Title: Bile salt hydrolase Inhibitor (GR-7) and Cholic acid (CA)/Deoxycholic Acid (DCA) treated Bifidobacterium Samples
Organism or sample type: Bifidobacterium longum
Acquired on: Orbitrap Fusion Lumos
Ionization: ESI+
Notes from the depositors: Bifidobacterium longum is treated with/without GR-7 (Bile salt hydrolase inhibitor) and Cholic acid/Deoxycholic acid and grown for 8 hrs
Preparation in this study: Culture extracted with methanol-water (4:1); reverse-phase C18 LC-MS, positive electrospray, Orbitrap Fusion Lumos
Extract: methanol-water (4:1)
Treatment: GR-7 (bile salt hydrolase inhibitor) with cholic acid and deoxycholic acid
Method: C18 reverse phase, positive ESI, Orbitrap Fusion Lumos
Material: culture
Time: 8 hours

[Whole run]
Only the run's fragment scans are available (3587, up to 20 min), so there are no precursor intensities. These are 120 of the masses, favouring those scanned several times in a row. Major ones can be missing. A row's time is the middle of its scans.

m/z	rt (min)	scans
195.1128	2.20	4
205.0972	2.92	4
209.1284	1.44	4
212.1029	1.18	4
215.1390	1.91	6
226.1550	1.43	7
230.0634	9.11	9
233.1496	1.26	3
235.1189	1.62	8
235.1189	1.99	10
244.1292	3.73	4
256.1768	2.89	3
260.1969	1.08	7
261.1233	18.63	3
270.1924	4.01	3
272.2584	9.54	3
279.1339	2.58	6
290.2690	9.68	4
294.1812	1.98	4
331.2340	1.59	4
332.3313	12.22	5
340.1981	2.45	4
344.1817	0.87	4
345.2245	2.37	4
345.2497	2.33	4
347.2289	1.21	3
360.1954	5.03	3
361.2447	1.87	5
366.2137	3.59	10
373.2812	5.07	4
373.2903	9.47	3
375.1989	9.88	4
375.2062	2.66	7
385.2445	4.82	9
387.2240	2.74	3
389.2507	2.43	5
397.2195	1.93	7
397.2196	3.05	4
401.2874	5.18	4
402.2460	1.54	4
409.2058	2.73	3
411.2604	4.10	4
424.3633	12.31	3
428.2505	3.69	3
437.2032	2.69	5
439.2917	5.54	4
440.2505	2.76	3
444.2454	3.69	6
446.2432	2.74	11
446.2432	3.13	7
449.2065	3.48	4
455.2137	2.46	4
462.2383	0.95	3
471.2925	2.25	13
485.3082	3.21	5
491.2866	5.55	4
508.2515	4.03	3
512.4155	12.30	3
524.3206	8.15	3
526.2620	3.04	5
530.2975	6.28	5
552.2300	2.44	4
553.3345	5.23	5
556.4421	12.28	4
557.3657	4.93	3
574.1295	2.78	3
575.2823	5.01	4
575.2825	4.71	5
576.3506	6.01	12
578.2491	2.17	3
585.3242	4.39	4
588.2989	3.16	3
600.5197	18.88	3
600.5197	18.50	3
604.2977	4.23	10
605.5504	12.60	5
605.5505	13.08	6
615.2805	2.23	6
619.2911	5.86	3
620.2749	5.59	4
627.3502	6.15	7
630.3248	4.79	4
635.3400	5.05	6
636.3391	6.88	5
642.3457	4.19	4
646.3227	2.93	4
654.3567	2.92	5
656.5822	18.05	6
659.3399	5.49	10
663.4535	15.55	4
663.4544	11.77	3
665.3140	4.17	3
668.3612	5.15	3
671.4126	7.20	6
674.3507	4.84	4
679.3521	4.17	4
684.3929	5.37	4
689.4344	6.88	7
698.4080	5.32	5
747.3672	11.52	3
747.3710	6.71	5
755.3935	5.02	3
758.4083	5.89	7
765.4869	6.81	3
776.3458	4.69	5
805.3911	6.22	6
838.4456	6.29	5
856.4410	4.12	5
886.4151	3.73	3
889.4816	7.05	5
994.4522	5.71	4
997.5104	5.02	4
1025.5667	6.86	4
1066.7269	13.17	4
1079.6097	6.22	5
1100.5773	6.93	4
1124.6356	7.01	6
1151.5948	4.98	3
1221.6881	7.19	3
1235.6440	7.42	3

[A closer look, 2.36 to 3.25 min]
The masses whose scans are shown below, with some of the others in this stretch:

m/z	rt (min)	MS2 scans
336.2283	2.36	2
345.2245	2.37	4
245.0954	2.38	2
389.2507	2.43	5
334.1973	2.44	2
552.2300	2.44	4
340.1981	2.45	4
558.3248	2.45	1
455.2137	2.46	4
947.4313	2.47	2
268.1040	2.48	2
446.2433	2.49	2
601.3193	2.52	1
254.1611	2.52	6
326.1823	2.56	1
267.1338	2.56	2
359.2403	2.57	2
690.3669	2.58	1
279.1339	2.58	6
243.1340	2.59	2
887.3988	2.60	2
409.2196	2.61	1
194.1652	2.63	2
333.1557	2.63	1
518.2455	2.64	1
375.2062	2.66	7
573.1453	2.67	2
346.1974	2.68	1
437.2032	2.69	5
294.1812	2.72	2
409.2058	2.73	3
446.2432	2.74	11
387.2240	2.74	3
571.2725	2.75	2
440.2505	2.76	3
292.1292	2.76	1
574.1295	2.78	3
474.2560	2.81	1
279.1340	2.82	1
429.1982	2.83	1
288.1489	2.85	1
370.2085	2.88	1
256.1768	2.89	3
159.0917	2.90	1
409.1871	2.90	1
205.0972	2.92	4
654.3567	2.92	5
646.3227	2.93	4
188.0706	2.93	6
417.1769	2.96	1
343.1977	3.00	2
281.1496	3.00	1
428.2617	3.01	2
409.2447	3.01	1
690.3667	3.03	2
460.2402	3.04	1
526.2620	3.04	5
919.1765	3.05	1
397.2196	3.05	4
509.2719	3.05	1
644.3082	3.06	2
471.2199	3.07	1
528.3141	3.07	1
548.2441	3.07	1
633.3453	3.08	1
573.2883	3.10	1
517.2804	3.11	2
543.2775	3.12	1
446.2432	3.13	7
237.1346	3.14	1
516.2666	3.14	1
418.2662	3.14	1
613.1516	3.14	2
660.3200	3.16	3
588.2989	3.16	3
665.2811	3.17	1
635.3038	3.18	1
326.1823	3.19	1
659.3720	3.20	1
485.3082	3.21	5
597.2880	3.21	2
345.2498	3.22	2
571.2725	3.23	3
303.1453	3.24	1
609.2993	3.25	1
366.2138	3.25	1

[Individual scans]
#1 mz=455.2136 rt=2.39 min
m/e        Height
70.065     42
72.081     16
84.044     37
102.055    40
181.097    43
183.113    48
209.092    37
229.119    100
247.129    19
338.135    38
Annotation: Likely formula C20H30N4O8 ([M+H]+, ion C20H31N4O8+).
Candidates for C20H32N4O9 [M+H-H2O]+, with the chance of each:
CC(C)C(NC(=O)C(CCC(=O)O)NC(=O)C1CCCN1C(=O)C(N)CCC(=O)O)C(=O)O (in silico): 0.10
other: 0.90
Fragment ions:
70.065: C4H8N+
72.081: C4H10N+
84.044: C4H6NO+
102.055: C4H8NO2+
181.097: C9H13N2O2+
183.113: C9H15N2O2+
209.092: C10H13N2O3+
229.119: C10H17N2O4+
247.129: C10H19N2O5+
338.135: C15H20N3O6+

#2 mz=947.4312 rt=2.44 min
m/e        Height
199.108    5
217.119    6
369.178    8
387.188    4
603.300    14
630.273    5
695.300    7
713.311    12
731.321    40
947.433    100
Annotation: Unassigned.

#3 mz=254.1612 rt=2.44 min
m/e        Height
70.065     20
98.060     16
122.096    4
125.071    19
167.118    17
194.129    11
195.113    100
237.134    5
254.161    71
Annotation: Tentatively Verpacamide A, NC(N)=NCCCC1NC(=O)C2CCCN2C1=O or a related isomer (C11H19N5O2, [M+H]+). Class: Carboxylic acids and derivatives.
Fragment ions:
70.065: C4H8N+
98.060: C5H8NO+
125.071: C6H9N2O+
167.118: C9H15N2O+ (C2H5N3O lost)
194.129: C10H16N3O+ (CH4N2O lost)
195.113: C10H15N2O2+ (CH5N3 lost)
237.134: C11H17N4O2+ (NH3 lost)
254.161: precursor

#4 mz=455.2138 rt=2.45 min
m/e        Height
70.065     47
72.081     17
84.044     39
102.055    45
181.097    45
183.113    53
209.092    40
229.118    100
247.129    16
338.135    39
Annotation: Likely formula C20H30N4O8 ([M+H]+, ion C20H31N4O8+).
Candidates for C20H32N4O9 [M+H-H2O]+, with the chance of each:
CC(C)C(NC(=O)C(CCC(=O)O)NC(=O)C1CCCN1C(=O)C(N)CCC(=O)O)C(=O)O (in silico): 0.10
other: 0.90
Fragment ions:
70.065: C4H8N+
72.081: C4H10N+
84.044: C4H6NO+
102.055: C4H8NO2+
181.097: C9H13N2O2+
183.113: C9H15N2O2+
209.092: C10H13N2O3+
229.118: C10H17N2O4+
247.129: C10H19N2O5+
338.135: C15H20N3O6+

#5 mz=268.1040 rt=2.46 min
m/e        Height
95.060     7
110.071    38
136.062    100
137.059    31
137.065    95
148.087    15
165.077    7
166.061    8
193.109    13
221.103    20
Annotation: Likely Adenosine, Nc1ncnc2c1ncn2C1OC(CO)C(O)C1O or a close isomer (C10H13N5O4, [M+H]+).
Candidates for C10H13N5O4 [M+H]+, with the chance of each:
Adenosine, Nc1ncnc2c1ncn2C1OC(CO)C(O)C1O: 0.46
other: 0.54
Fragment ions:
95.060: C5H7N2+
110.071: C5H8N3+
136.062: C5H6N5+
148.087: C8H10N3+
165.077: C7H9N4O+
166.061: C7H8N3O2+
193.109: C9H13N4O+ (CHNO3 lost)

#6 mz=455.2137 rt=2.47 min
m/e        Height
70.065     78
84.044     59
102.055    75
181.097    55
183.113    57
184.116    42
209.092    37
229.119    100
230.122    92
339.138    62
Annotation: Likely formula C20H30N4O8 ([M+H]+, ion C20H31N4O8+).
Fragment ions:
70.065: C4H8N+
84.044: C4H6NO+
102.055: C4H8NO2+
181.097: C9H13N2O2+
183.113: C9H15N2O2+
209.092: C10H13N2O3+
229.119: C10H17N2O4+

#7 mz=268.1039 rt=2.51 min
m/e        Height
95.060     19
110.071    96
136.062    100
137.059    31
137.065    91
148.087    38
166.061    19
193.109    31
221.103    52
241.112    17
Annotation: Tentatively Adenosine, Nc1ncnc2c1ncn2C1OC(CO)C(O)C1O or a related isomer (C10H13N5O4, [M+H]+).
Candidates for C10H13N5O4 [M+H]+, with the chance of each:
Adenosine, Nc1ncnc2c1ncn2C1OC(CO)C(O)C1O: 0.25
other: 0.75
Fragment ions:
95.060: C5H7N2+
110.071: C5H8N3+
136.062: C5H6N5+
148.087: C8H10N3+
166.061: C7H8N3O2+
193.109: C9H13N4O+ (CHNO3 lost)

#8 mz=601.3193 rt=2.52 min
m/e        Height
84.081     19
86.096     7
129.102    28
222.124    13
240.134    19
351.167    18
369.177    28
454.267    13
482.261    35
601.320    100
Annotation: Likely formula C26H44N6O10 ([M+H]+, ion C26H45N6O10+). Class: Polypeptides.
Candidates for C26H44N6O10 [M+H]+, with the chance of each:
CCC(C)C(NC(=O)C(CCC(=O)O)NC(=O)C(CCCCN)NC(=O)C1CCC(=O)N1)C(=O)NC(C(=O)O)C(C)O (in silico): 0.12
other: 0.88
Fragment ions:
84.081: C5H10N+
86.096: C5H12N+
129.102: C6H13N2O+
222.124: C11H16N3O2+
240.134: C11H18N3O3+
351.167: C16H23N4O5+
369.177: C16H25N4O6+
454.267: C21H36N5O6+
482.261: C22H36N5O7+
601.320: precursor

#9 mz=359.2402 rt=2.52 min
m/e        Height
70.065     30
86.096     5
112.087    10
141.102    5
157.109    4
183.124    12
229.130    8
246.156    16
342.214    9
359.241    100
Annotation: Tentatively Arg-Ala-Ile, CCC(C)C(NC(=O)C(C)NC(=O)C(N)CCCN=C(N)N)C(=O)O or a related isomer (C15H30N6O4, [M+H]+).
Candidates for C15H30N6O4 [M+H]+, with the chance of each:
Arg-Ala-Ile, CCC(C)C(NC(=O)C(C)NC(=O)C(N)CCCN=C(N)N)C(=O)O: 0.27
Arg-Ala-Leu, CC(C)CC(NC(=O)C(C)NC(=O)C(N)CCCN=C(N)N)C(=O)O: 0.04
other: 0.69
Fragment ions:
70.065: C4H8N+
86.096: C5H12N+
112.087: C5H10N3+
141.102: C7H13N2O+
157.109: C6H13N4O+
183.124: C8H15N4O+
229.130: C9H17N4O3+
246.156: C9H20N5O3+
342.214: C15H28N5O4+ (NH3 lost)
359.241: precursor

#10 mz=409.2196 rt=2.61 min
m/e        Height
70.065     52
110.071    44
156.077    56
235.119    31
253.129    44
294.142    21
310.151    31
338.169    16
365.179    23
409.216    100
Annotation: Candidate ion formulas, none certain: C18H29N6O5+ 0.52. If right, neutral C18H28N6O5, [M+H]+. Assuming C18H29N6O5+: peaks explained: 310.151 C13H20N5O4+, 253.129 C11H17N4O3+, 235.119 C11H15N4O2+, 156.077 C6H10N3O2+, 110.071 C5H8N3+, 70.065 C4H8N+.

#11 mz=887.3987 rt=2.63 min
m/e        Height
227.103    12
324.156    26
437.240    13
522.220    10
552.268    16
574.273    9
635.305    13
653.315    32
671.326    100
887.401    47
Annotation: Likely formula C37H58N8O17 ([M+H]+, ion C37H59N8O17+).
Fragment ions:
227.103: C10H15N2O4+
887.401: precursor

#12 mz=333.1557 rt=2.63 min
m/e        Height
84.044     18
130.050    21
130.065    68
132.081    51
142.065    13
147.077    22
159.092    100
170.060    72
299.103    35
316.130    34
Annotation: Tentatively tryptophylglutamine, NC(=O)CCC(NC(=O)C(N)Cc1c[nH]c2ccccc12)C(=O)O or a related isomer (C16H20N4O4, [M+H]+). Class: Carboxylic acids and derivatives.
Fragment ions:
84.044: C4H6NO+
130.050: C5H8NO3+
130.065: C9H8N+
132.081: C9H10N+
142.065: C10H8N+
147.077: C5H11N2O3+
159.092: C10H11N2+
170.060: C11H8NO+
316.130: C16H18N3O4+ (NH3 lost)

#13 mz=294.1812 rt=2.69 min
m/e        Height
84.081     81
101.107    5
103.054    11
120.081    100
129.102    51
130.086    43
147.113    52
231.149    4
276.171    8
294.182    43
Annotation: Likely phenylalanyllysine, NCCCCC(NC(=O)C(N)Cc1ccccc1)C(=O)O or a close isomer (C15H23N3O3, [M+H]+).
Fragment ions:
84.081: C5H10N+
101.107: C5H13N2+
103.054: C8H7+
120.081: C8H10N+
129.102: C6H13N2O+
130.086: C6H12NO2+
147.113: C6H15N2O2+
276.171: C15H22N3O2+ (H2O lost)
294.182: precursor

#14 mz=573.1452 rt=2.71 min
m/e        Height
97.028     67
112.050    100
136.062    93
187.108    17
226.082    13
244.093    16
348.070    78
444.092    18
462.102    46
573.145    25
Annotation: Tentatively Nc1ccn(C2OC(CO)C(O)C2OP(=O)(O)OCC2OC(n3cnc4c(N)ncnc43)C(O)C2O)c(=O)n1 or a related isomer (C19H25N8O11P, [M+H]+). Class: Pyrimidine nucleotides.
Fragment ions:
97.028: C5H5O2+
112.050: C4H6N3O+
136.062: C5H6N5+
187.108: C8H15N2O3+
244.093: C9H14N3O5+
444.092: C15H19N5O9P+
462.102: C15H21N5O10P+
573.145: precursor

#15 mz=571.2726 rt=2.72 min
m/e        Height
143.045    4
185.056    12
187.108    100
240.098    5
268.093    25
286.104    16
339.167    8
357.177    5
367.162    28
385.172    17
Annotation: Likely formula C24H38N6O10 ([M+H]+, ion C24H39N6O10+).
Fragment ions:
143.045: C5H7N2O3+
185.056: C7H9N2O4+
187.108: C8H15N2O3+
240.098: C10H14N3O4+
268.093: C11H14N3O5+
286.104: C11H16N3O6+
339.167: C15H23N4O5+
357.177: C15H25N4O6+
367.162: C16H23N4O6+
385.172: C16H25N4O7+

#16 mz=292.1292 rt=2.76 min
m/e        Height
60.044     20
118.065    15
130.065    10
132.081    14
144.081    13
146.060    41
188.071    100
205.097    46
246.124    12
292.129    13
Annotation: Likely NC(CO)C(=O)NC(Cc1c[nH]c2ccccc12)C(=O)O or a close isomer (C14H17N3O4, [M+H]+). Class: Carboxylic acids and derivatives.
Fragment ions:
60.044: C2H6NO+
118.065: C8H8N+
130.065: C9H8N+
132.081: C9H10N+
144.081: C10H10N+
146.060: C9H8NO+
188.071: C11H10NO2+
205.097: C11H13N2O2+ (C3H5NO2 lost)
246.124: C13H16N3O2+ (CH2O2 lost)
292.129: precursor

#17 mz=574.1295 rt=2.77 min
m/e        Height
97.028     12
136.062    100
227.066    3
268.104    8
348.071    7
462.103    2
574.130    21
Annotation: Likely formula C19H24N7O12P ([M+H]+, ion C19H25N7O12P+).
Candidates for C19H24N7O12P [M+H]+, with the chance of each:
Nc1ncnc2c1ncn2C1OC(CO)C(OP(=O)(O)OCC2OC(n3ccc(=O)[nH]c3=O)C(O)C2O)C1O: 0.25
Uridylyladenosine, Nc1ncnc2c1ncn2C1OC(COP(=O)(O)OC2C(CO)OC(n3ccc(=O)[nH]c3=O)C2O)C(O)C1O: 0.17
other: 0.58
Fragment ions:
97.028: C5H5O2+
136.062: C5H6N5+
268.104: C10H14N5O4+
574.130: precursor

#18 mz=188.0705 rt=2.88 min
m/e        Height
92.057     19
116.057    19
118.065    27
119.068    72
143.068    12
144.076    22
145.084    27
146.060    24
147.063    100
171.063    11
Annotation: Composition C11H10NO2+; not identified further. Some main peaks are unassigned, so the spectrum may be mixed.

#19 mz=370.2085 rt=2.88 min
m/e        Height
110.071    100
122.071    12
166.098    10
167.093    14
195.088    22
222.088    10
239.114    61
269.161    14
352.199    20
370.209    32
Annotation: Tentatively CCC(C)C(NC(=O)C(Cc1cnc[nH]1)NC(=O)C(N)C(C)O)C(=O)O or a related isomer (C16H27N5O5, [M+H]+). Class: Polypeptides.
Fragment ions:
110.071: C5H8N3+
122.071: C6H8N3+
166.098: C8H12N3O+
167.093: C7H11N4O+
195.088: C8H11N4O2+
222.088: C10H12N3O3+
239.114: C10H15N4O3+
269.161: C12H21N4O3+
352.199: C16H26N5O4+ (H2O lost)
370.209: precursor

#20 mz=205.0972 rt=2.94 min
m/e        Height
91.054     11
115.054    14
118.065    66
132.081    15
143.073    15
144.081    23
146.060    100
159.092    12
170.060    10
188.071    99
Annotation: Putatively Tryptophan (C11H12N2O2, [M+H]+): NC(Cc1c[nH]c2ccccc12)C(=O)O A positional isomer or stereoisomer could give the same spectrum.
Fragment ions:
91.054: C7H7+
115.054: C9H7+ (C2H6N2O2 lost)
118.065: C8H8N+ from *c1c[nH]c2ccccc12
132.081: C9H10N+ from *Cc1c[nH]c2ccccc12
143.073: C10H9N+•
144.081: C10H10N+ (CH3NO2 lost)
146.060: C9H8NO+ (C2H5NO lost)
159.092: C10H11N2+ tryptophan immonium
170.060: C11H8NO+ (H2O + NH3 lost)
188.071: C11H10NO2+ (NH3 lost)

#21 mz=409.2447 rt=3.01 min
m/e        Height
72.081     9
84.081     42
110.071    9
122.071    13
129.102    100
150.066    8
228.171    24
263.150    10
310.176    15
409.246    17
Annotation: Tentatively Val-Lys-Tyr, CC(C)C(N)C(=O)NC(CCCCN)C(=O)NC(Cc1ccc(O)cc1)C(=O)O or a related isomer (C20H32N4O5, [M+H]+). Class: Polypeptides.
Fragment ions:
72.081: C4H10N+
84.081: C5H10N+
110.071: C5H8N3+
122.071: C6H8N3+
129.102: C6H13N2O+
150.066: C7H8N3O+
228.171: C11H22N3O2+
263.150: C13H19N4O2+
310.176: C15H24N3O4+ (C5H9NO lost)
409.246: precursor

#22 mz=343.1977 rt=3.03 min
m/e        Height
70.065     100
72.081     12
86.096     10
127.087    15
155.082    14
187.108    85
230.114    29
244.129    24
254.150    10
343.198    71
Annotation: Likely formula C15H26N4O5 ([M+H]+, ion C15H27N4O5+).
Candidates for C15H26N4O5 [M+H]+, with the chance of each:
CC(NC(=O)C1CCCN1C(=O)CNC(=O)C(N)C(C)C)C(=O)O (in silico): 0.23
other: 0.77
Fragment ions:
70.065: C4H8N+
72.081: C4H10N+
86.096: C5H12N+
127.087: C6H11N2O+
155.082: C7H11N2O2+
187.108: C8H15N2O3+
230.114: C9H16N3O4+
244.129: C10H18N3O4+ (C5H9NO lost)
254.150: C12H20N3O3+ (C3H7NO2 lost)
343.198: precursor

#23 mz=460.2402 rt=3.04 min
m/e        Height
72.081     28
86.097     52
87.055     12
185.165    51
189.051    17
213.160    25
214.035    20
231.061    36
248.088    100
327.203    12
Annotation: Likely formula C19H33N5O8 ([M+H]+, ion C19H34N5O8+). Class: Polypeptides.
Candidates for C19H33N5O8 [M+H]+, with the chance of each:
CCC(C)C(NC(=O)C(N)C(C)C)C(=O)NC(CC(N)=O)C(=O)NC(CC(=O)O)C(=O)O (in silico): 0.15
CC(C)CC(NC(=O)C(N)C(C)C)C(=O)NC(CC(N)=O)C(=O)NC(CC(=O)O)C(=O)O (in silico): 0.03
other: 0.82
Fragment ions:
72.081: C4H10N+
86.097: C5H12N+
87.055: C3H7N2O+
185.165: C10H21N2O+
189.051: C6H9N2O5+
213.160: C11H21N2O2+
231.061: C8H11N2O6+
248.088: C8H14N3O6+
327.203: C15H27N4O4+

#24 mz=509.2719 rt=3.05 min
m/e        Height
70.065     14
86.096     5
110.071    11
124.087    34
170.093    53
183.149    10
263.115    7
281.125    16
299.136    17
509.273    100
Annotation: Likely formula C23H36N6O7 ([M+H]+, ion C23H37N6O7+).
Candidates for C23H36N6O7 [M+H]+, with the chance of each:
CCC(C)C(NC(=O)C1CCCN1)C(=O)NC(CCC(=O)O)C(=O)NC(Cc1cn(C)cn1)C(=O)O (in silico): 0.16
CC(C)CC(NC(=O)C1CCCN1)C(=O)NC(CCC(=O)O)C(=O)NC(Cc1cn(C)cn1)C(=O)O (in silico): 0.05
other: 0.79
Fragment ions:
70.065: C4H8N+
86.096: C5H12N+
110.071: C5H8N3+
124.087: C6H10N3+
170.093: C7H12N3O2+
183.149: C10H19N2O+
263.115: C12H15N4O3+
281.125: C12H17N4O4+
509.273: precursor

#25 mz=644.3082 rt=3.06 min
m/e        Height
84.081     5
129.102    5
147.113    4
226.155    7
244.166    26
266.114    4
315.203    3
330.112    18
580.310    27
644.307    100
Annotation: Best ion formula, uncertain: C27H46N7O9S+.
Fragment ions:
84.081: C5H10N+
129.102: C6H13N2O+
147.113: C6H15N2O2+
226.155: C11H20N3O2+
244.166: C11H22N3O3+
315.203: C14H27N4O4+
580.310: C26H42N7O8+ (CH4OS lost)
644.307: precursor

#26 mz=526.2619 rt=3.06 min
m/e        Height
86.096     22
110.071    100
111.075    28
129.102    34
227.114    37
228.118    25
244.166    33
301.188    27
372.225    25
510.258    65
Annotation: Tentatively CC(C)CC(NC(=O)CNC(=O)C(N)CCC(=O)O)C(=O)NC(Cc1cnc[nH]1)C(=O)NC(C)C(=O)O or a related isomer (C22H35N7O8, [M+H]+).
Candidates for C22H35N7O8 [M+H]+, with the chance of each:
CC(C)CC(NC(=O)CNC(=O)C(N)CCC(=O)O)C(=O)NC(Cc1cnc[nH]1)C(=O)NC(C)C(=O)O: 0.15
other: 0.85
Fragment ions:
86.096: C5H12N+
110.071: C5H8N3+
129.102: C6H13N2O+
227.114: C9H15N4O3+
244.166: C11H22N3O3+
301.188: C13H25N4O4+
372.225: C18H32N2O6+•

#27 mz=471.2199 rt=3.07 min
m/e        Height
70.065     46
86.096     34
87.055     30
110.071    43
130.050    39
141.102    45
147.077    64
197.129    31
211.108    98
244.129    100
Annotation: Likely formula C19H30N6O8 ([M+H]+, ion C19H31N6O8+).
Fragment ions:
70.065: C4H8N+
86.096: C5H12N+
87.055: C3H7N2O+
110.071: C5H8N3+
130.050: C5H8NO3+
141.102: C7H13N2O+
147.077: C5H11N2O3+
197.129: C10H17N2O2+
211.108: C10H15N2O3+
244.129: C10H18N3O4+

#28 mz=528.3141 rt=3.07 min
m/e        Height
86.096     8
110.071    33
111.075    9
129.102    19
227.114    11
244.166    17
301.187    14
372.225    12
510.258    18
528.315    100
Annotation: Likely formula C23H41N7O7 ([M+H]+, ion C23H42N7O7+). Class: Polypeptides. This scan alone may not settle the call.
Fragment ions:
86.096: C5H12N+
110.071: C5H8N3+
129.102: C6H13N2O+
227.114: C9H15N4O3+
244.166: C11H22N3O3+
301.187: C13H25N4O4+
528.315: precursor

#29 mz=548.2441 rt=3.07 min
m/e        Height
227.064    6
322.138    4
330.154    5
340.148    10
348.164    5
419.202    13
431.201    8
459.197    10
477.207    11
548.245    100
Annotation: Elutes with scan 26, and the two masses fit one molecule, C22H35N7O8, as [M+H]+ there and [M+Na]+ here. That would make the ion C22H35N7NaO8+.
Fragment ions:
227.064: C7H12N2NaO5+
431.201: C18H28N6NaO5+
459.197: C19H28N6NaO6+ (C3H7NO2 lost)
477.207: C19H30N6NaO7+ (C3H5NO lost)
548.245: precursor

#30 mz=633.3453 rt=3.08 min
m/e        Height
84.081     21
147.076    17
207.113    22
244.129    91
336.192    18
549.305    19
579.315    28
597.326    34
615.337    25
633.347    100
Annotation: Fragments with one fitting formula: 147.076 C5H11N2O3+, 84.081 C5H10N+. Often a marker: 84.081 (lysine or pipecolate immonium); isomers are possible.

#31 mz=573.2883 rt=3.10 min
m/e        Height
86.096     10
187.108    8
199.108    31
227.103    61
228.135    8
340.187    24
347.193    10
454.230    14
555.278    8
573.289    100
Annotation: Likely formula C24H40N6O10 ([M+H]+, ion C24H41N6O10+). Class: Polypeptides.
Fragment ions:
86.096: C5H12N+
187.108: C8H15N2O3+
199.108: C9H15N2O3+
228.135: C10H18N3O3+
340.187: C16H26N3O5+
347.193: C14H27N4O6+
454.230: C20H32N5O7+
555.278: C24H39N6O9+ (H2O lost)
573.289: precursor

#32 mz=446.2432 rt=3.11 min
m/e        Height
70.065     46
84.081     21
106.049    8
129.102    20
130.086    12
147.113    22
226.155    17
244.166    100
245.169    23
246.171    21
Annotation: Likely formula C19H35N5O5S ([M+H]+, ion C19H36N5O5S+). Class: Polypeptides.
Candidates for C19H35N5O5S [M+H]+, with the chance of each:
CSCCC(N)C(=O)NC(C)C(=O)N1CCCC1C(=O)NC(CCCCN)C(=O)O (in silico): 0.23
other: 0.77
Fragment ions:
70.065: C4H8N+
84.081: C5H10N+
129.102: C6H13N2O+
130.086: C6H12NO2+
147.113: C6H15N2O2+
226.155: C11H20N3O2+
244.166: C11H22N3O3+

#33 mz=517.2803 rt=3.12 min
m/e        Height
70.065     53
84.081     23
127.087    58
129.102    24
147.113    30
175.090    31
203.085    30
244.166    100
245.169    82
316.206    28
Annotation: Likely formula C22H40N6O6S ([M+H]+, ion C22H41N6O6S+). Class: Polypeptides.
Candidates for C22H40N6O6S [M+H]+, with the chance of each:
CSCCC(NC(=O)C(C)N)C(=O)NC(C)C(=O)N1CCCC1C(=O)NC(CCCCN)C(=O)O (in silico): 0.20
other: 0.80
Fragment ions:
70.065: C4H8N+
84.081: C5H10N+
127.087: C6H11N2O+
129.102: C6H13N2O+
147.113: C6H15N2O2+
175.090: C7H15N2OS+
244.166: C11H22N3O3+

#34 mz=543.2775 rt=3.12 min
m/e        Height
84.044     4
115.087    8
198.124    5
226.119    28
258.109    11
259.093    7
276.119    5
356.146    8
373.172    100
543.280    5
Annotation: Likely formula C23H38N6O9 ([M+H]+, ion C23H39N6O9+).
Candidates for C23H38N6O9 [M+H]+, with the chance of each:
CCC(C)C(NC(=O)CN)C(=O)N1CCCC1C(=O)NC(CCC(N)=O)C(=O)NC(CCC(=O)O)C(=O)O (in silico): 0.12
CC(C)CC(NC(=O)CN)C(=O)N1CCCC1C(=O)NC(CCC(N)=O)C(=O)NC(CCC(=O)O)C(=O)O (in silico): 0.09
other: 0.79
Fragment ions:
84.044: C4H6NO+
115.087: C5H11N2O+
198.124: C9H16N3O2+
226.119: C10H16N3O3+
258.109: C10H16N3O5+
276.119: C10H18N3O6+
356.146: C15H22N3O7+
373.172: C15H25N4O7+
543.280: precursor

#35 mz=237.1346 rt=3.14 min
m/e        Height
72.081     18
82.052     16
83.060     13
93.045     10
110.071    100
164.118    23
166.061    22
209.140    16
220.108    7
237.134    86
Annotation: Composition C11H17N4O2+; not identified further.
Fragment ions:
72.081: C4H10N+
83.060: C4H7N2+
93.045: C5H5N2+
110.071: C5H8N3+
164.118: C9H14N3+ (C2H3NO2 lost)
166.061: C7H8N3O2+ (C4H9N lost)
209.140: C10H17N4O+ (CO lost)
220.108: C11H14N3O2+ (NH3 lost)
237.134: precursor

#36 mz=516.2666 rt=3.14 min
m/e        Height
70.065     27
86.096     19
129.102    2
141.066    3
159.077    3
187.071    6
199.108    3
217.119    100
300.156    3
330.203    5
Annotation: Likely formula C22H37N5O9 ([M+H]+, ion C22H38N5O9+).
Fragment ions:
70.065: C4H8N+
86.096: C5H12N+
187.071: C7H11N2O4+
217.119: C9H17N2O4+
330.203: C15H28N3O5+

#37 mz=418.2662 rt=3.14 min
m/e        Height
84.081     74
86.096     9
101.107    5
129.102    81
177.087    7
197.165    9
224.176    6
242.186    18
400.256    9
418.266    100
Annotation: Likely formula C18H35N5O6 ([M+H]+, ion C18H36N5O6+). Class: Polypeptides.
Fragment ions:
84.081: C5H10N+
86.096: C5H12N+
101.107: C5H13N2+
129.102: C6H13N2O+
177.087: C6H13N2O4+
197.165: C11H21N2O+
224.176: C12H22N3O+
242.186: C12H24N3O2+
400.256: C18H34N5O5+ (H2O lost)
418.266: precursor

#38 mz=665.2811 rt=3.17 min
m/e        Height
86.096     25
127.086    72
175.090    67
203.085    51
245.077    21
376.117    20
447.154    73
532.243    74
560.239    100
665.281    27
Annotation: Likely formula C26H44N6O12S ([M+H]+, ion C26H45N6O12S+). Class: Polypeptides.
Fragment ions:
86.096: C5H12N+
127.086: C6H11N2O+
175.090: C7H15N2OS+
245.077: C9H13N2O6+
376.117: C14H22N3O7S+
447.154: C17H27N4O8S+
532.243: C22H38N5O8S+
560.239: C23H38N5O9S+
665.281: precursor

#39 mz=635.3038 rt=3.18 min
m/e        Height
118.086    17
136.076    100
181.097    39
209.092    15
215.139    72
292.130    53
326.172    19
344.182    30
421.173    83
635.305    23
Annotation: Likely formula C29H42N6O10 ([M+H]+, ion C29H43N6O10+).
Candidates for C29H42N6O10 [M+H]+, with the chance of each:
CC(C)C(NC(=O)C1CCCN1C(=O)C(CCC(=O)O)NC(=O)C(CCC(N)=O)NC(=O)C(N)Cc1ccc(O)cc1)C(=O)O (in silico): 0.23
other: 0.77
Fragment ions:
118.086: C5H12NO2+
136.076: C8H10NO+
181.097: C9H13N2O2+
209.092: C10H13N2O3+
215.139: C10H19N2O3+
292.130: C14H18N3O4+
326.172: C17H26O6+•
344.182: C17H28O7+•
421.173: C21H27NO8+•
635.305: precursor

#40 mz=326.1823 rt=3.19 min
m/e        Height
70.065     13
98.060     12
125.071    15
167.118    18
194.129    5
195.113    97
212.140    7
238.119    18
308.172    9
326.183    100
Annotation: Likely formula C14H23N5O4 ([M+H]+, ion C14H24N5O4+).
Fragment ions:
70.065: C4H8N+
98.060: C5H8NO+
125.071: C6H9N2O+
167.118: C9H15N2O+
194.129: C10H16N3O+
195.113: C10H15N2O2+
212.140: C10H18N3O2+
238.119: C11H16N3O3+ (C3H8N2O lost)
308.172: C14H22N5O3+ (H2O lost)
326.183: precursor

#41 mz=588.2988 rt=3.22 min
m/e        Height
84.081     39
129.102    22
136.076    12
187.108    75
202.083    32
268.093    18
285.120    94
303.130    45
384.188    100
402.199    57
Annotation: Likely formula C24H41N7O10 ([M+H]+, ion C24H42N7O10+).
Fragment ions:
84.081: C5H10N+
129.102: C6H13N2O+
136.076: C8H10NO+
187.108: C8H15N2O3+
285.120: C11H17N4O5+
303.130: C11H19N4O6+
402.199: C16H28N5O7+

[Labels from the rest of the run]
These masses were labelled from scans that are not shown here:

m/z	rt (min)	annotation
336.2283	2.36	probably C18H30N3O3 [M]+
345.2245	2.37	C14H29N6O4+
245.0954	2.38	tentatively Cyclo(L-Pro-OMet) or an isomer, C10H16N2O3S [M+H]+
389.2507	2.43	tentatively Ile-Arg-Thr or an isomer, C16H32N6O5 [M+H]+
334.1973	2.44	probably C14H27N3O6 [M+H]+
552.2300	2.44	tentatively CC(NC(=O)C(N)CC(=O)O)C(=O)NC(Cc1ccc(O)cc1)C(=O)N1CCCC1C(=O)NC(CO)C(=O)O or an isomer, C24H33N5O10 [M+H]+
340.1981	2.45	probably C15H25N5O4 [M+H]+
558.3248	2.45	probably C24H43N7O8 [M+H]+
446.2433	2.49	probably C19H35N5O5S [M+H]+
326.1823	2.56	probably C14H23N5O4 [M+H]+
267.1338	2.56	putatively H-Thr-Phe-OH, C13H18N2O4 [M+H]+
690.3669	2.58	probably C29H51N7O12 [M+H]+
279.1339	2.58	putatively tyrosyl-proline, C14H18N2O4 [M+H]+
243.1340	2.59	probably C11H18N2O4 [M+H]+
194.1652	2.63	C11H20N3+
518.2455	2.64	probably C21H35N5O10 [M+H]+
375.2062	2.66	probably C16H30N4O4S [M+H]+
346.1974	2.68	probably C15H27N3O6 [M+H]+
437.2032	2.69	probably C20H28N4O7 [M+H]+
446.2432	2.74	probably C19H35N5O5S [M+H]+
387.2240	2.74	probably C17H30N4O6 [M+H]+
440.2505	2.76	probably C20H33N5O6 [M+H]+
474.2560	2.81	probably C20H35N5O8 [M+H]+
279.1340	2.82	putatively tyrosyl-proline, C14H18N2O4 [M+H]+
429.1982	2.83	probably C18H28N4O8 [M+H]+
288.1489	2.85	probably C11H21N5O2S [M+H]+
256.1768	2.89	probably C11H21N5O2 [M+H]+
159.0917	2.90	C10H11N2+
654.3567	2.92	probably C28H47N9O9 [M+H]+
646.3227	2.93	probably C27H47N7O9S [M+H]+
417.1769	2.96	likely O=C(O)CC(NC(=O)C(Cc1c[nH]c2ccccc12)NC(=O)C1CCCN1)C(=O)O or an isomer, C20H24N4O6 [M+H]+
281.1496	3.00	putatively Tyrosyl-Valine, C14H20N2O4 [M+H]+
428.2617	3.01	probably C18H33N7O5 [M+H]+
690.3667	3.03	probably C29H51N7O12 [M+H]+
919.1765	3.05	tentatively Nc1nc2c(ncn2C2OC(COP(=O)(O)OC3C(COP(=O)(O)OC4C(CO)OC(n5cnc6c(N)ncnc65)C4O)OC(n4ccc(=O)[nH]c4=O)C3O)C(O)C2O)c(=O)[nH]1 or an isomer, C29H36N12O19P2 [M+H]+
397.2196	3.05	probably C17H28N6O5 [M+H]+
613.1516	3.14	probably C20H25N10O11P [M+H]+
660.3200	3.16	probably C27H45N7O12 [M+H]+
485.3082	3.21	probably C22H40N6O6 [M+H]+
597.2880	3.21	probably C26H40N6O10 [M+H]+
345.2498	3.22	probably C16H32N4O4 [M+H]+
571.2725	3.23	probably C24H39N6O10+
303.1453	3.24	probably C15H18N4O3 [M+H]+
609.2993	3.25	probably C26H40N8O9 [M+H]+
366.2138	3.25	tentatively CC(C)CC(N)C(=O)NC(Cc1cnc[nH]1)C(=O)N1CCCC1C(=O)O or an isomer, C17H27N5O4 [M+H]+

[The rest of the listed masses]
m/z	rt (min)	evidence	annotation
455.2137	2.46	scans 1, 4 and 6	probably C20H30N4O8 [M+H]+
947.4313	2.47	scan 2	unknown
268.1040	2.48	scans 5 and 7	likely Adenosine or an isomer, C10H13N5O4 [M+H]+
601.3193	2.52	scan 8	probably C26H44N6O10 [M+H]+
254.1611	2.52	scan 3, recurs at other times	tentatively Verpacamide A or an isomer, C11H19N5O2 [M+H]+ (perhaps background, or a peak's tail)
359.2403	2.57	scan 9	tentatively Arg-Ala-Ile or an isomer, C15H30N6O4 [M+H]+
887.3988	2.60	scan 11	probably C37H58N8O17 [M+H]+
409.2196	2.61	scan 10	unknown
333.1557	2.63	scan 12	tentatively tryptophylglutamine or an isomer, C16H20N4O4 [M+H]+
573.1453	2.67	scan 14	tentatively Nc1ccn(C2OC(CO)C(O)C2OP(=O)(O)OCC2OC(n3cnc4c(N)ncnc43)C(O)C2O)c(=O)n1 or an isomer, C19H25N8O11P [M+H]+
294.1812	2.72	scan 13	likely phenylalanyllysine or an isomer, C15H23N3O3 [M+H]+
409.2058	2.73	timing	probably [M+Na]+ of the molecule that gives 387.2240 (C17H30N4O6)
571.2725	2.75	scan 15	probably C24H38N6O10 [M+H]+
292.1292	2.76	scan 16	likely NC(CO)C(=O)NC(Cc1c[nH]c2ccccc12)C(=O)O or an isomer, C14H17N3O4 [M+H]+
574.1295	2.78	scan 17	probably C19H24N7O12P [M+H]+
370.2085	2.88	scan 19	tentatively CCC(C)C(NC(=O)C(Cc1cnc[nH]1)NC(=O)C(N)C(C)O)C(=O)O or an isomer, C16H27N5O5 [M+H]+
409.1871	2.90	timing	probably [2M+H]+ of the molecule that gives 205.0972 (putatively Tryptophan)
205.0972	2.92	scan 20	putatively Tryptophan, C11H12N2O2 [M+H]+
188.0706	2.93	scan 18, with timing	probably [M+H-NH3]+ of the molecule that gives 205.0972 (putatively Tryptophan)
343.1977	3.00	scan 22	probably C15H26N4O5 [M+H]+
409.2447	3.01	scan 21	tentatively Val-Lys-Tyr or an isomer, C20H32N4O5 [M+H]+
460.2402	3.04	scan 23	probably C19H33N5O8 [M+H]+
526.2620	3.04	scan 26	tentatively CC(C)CC(NC(=O)CNC(=O)C(N)CCC(=O)O)C(=O)NC(Cc1cnc[nH]1)C(=O)NC(C)C(=O)O or an isomer, C22H35N7O8 [M+H]+
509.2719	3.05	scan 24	probably C23H36N6O7 [M+H]+
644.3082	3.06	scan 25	tentatively C27H46N7O9S+
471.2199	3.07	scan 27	probably C19H30N6O8 [M+H]+
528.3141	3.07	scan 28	probably C23H41N7O7 [M+H]+
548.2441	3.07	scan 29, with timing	probably [M+Na]+ of the molecule that gives 526.2620 (C22H35N7O8)
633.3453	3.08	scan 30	unknown
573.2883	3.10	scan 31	probably C24H40N6O10 [M+H]+
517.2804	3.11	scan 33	probably C22H40N6O6S [M+H]+
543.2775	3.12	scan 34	probably C23H38N6O9 [M+H]+
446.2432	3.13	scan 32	probably C19H35N5O5S [M+H]+
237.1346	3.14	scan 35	C11H17N4O2+
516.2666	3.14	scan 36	probably C22H37N5O9 [M+H]+
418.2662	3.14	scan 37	probably C18H35N5O6 [M+H]+
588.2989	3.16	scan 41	probably C24H41N7O10 [M+H]+
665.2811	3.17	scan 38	probably C26H44N6O12S [M+H]+
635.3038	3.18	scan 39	probably C29H42N6O10 [M+H]+
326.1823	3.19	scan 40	probably C14H23N5O4 [M+H]+
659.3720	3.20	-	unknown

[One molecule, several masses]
- At 2.74 min, 2 masses probably come from one molecule, C17H30N4O6: 387.2240 [M+H]+ and 409.2058 [M+Na]+.
- At 2.92 min, 3 masses probably come from one molecule, putatively Tryptophan (C11H12N2O2): 205.0972 [M+H]+, 409.1871 [2M+H]+ and 188.0706 [M+H-NH3]+.
- At 3.04 min, 2 masses probably come from one molecule, tentatively CC(C)CC(NC(=O)CNC(=O)C(N)CCC(=O)O)C(=O)NC(Cc1cnc[nH]1)C(=O)NC(C)C(=O)O or an isomer (C22H35N7O8): 526.2620 [M+H]+ and 548.2441 [M+Na]+.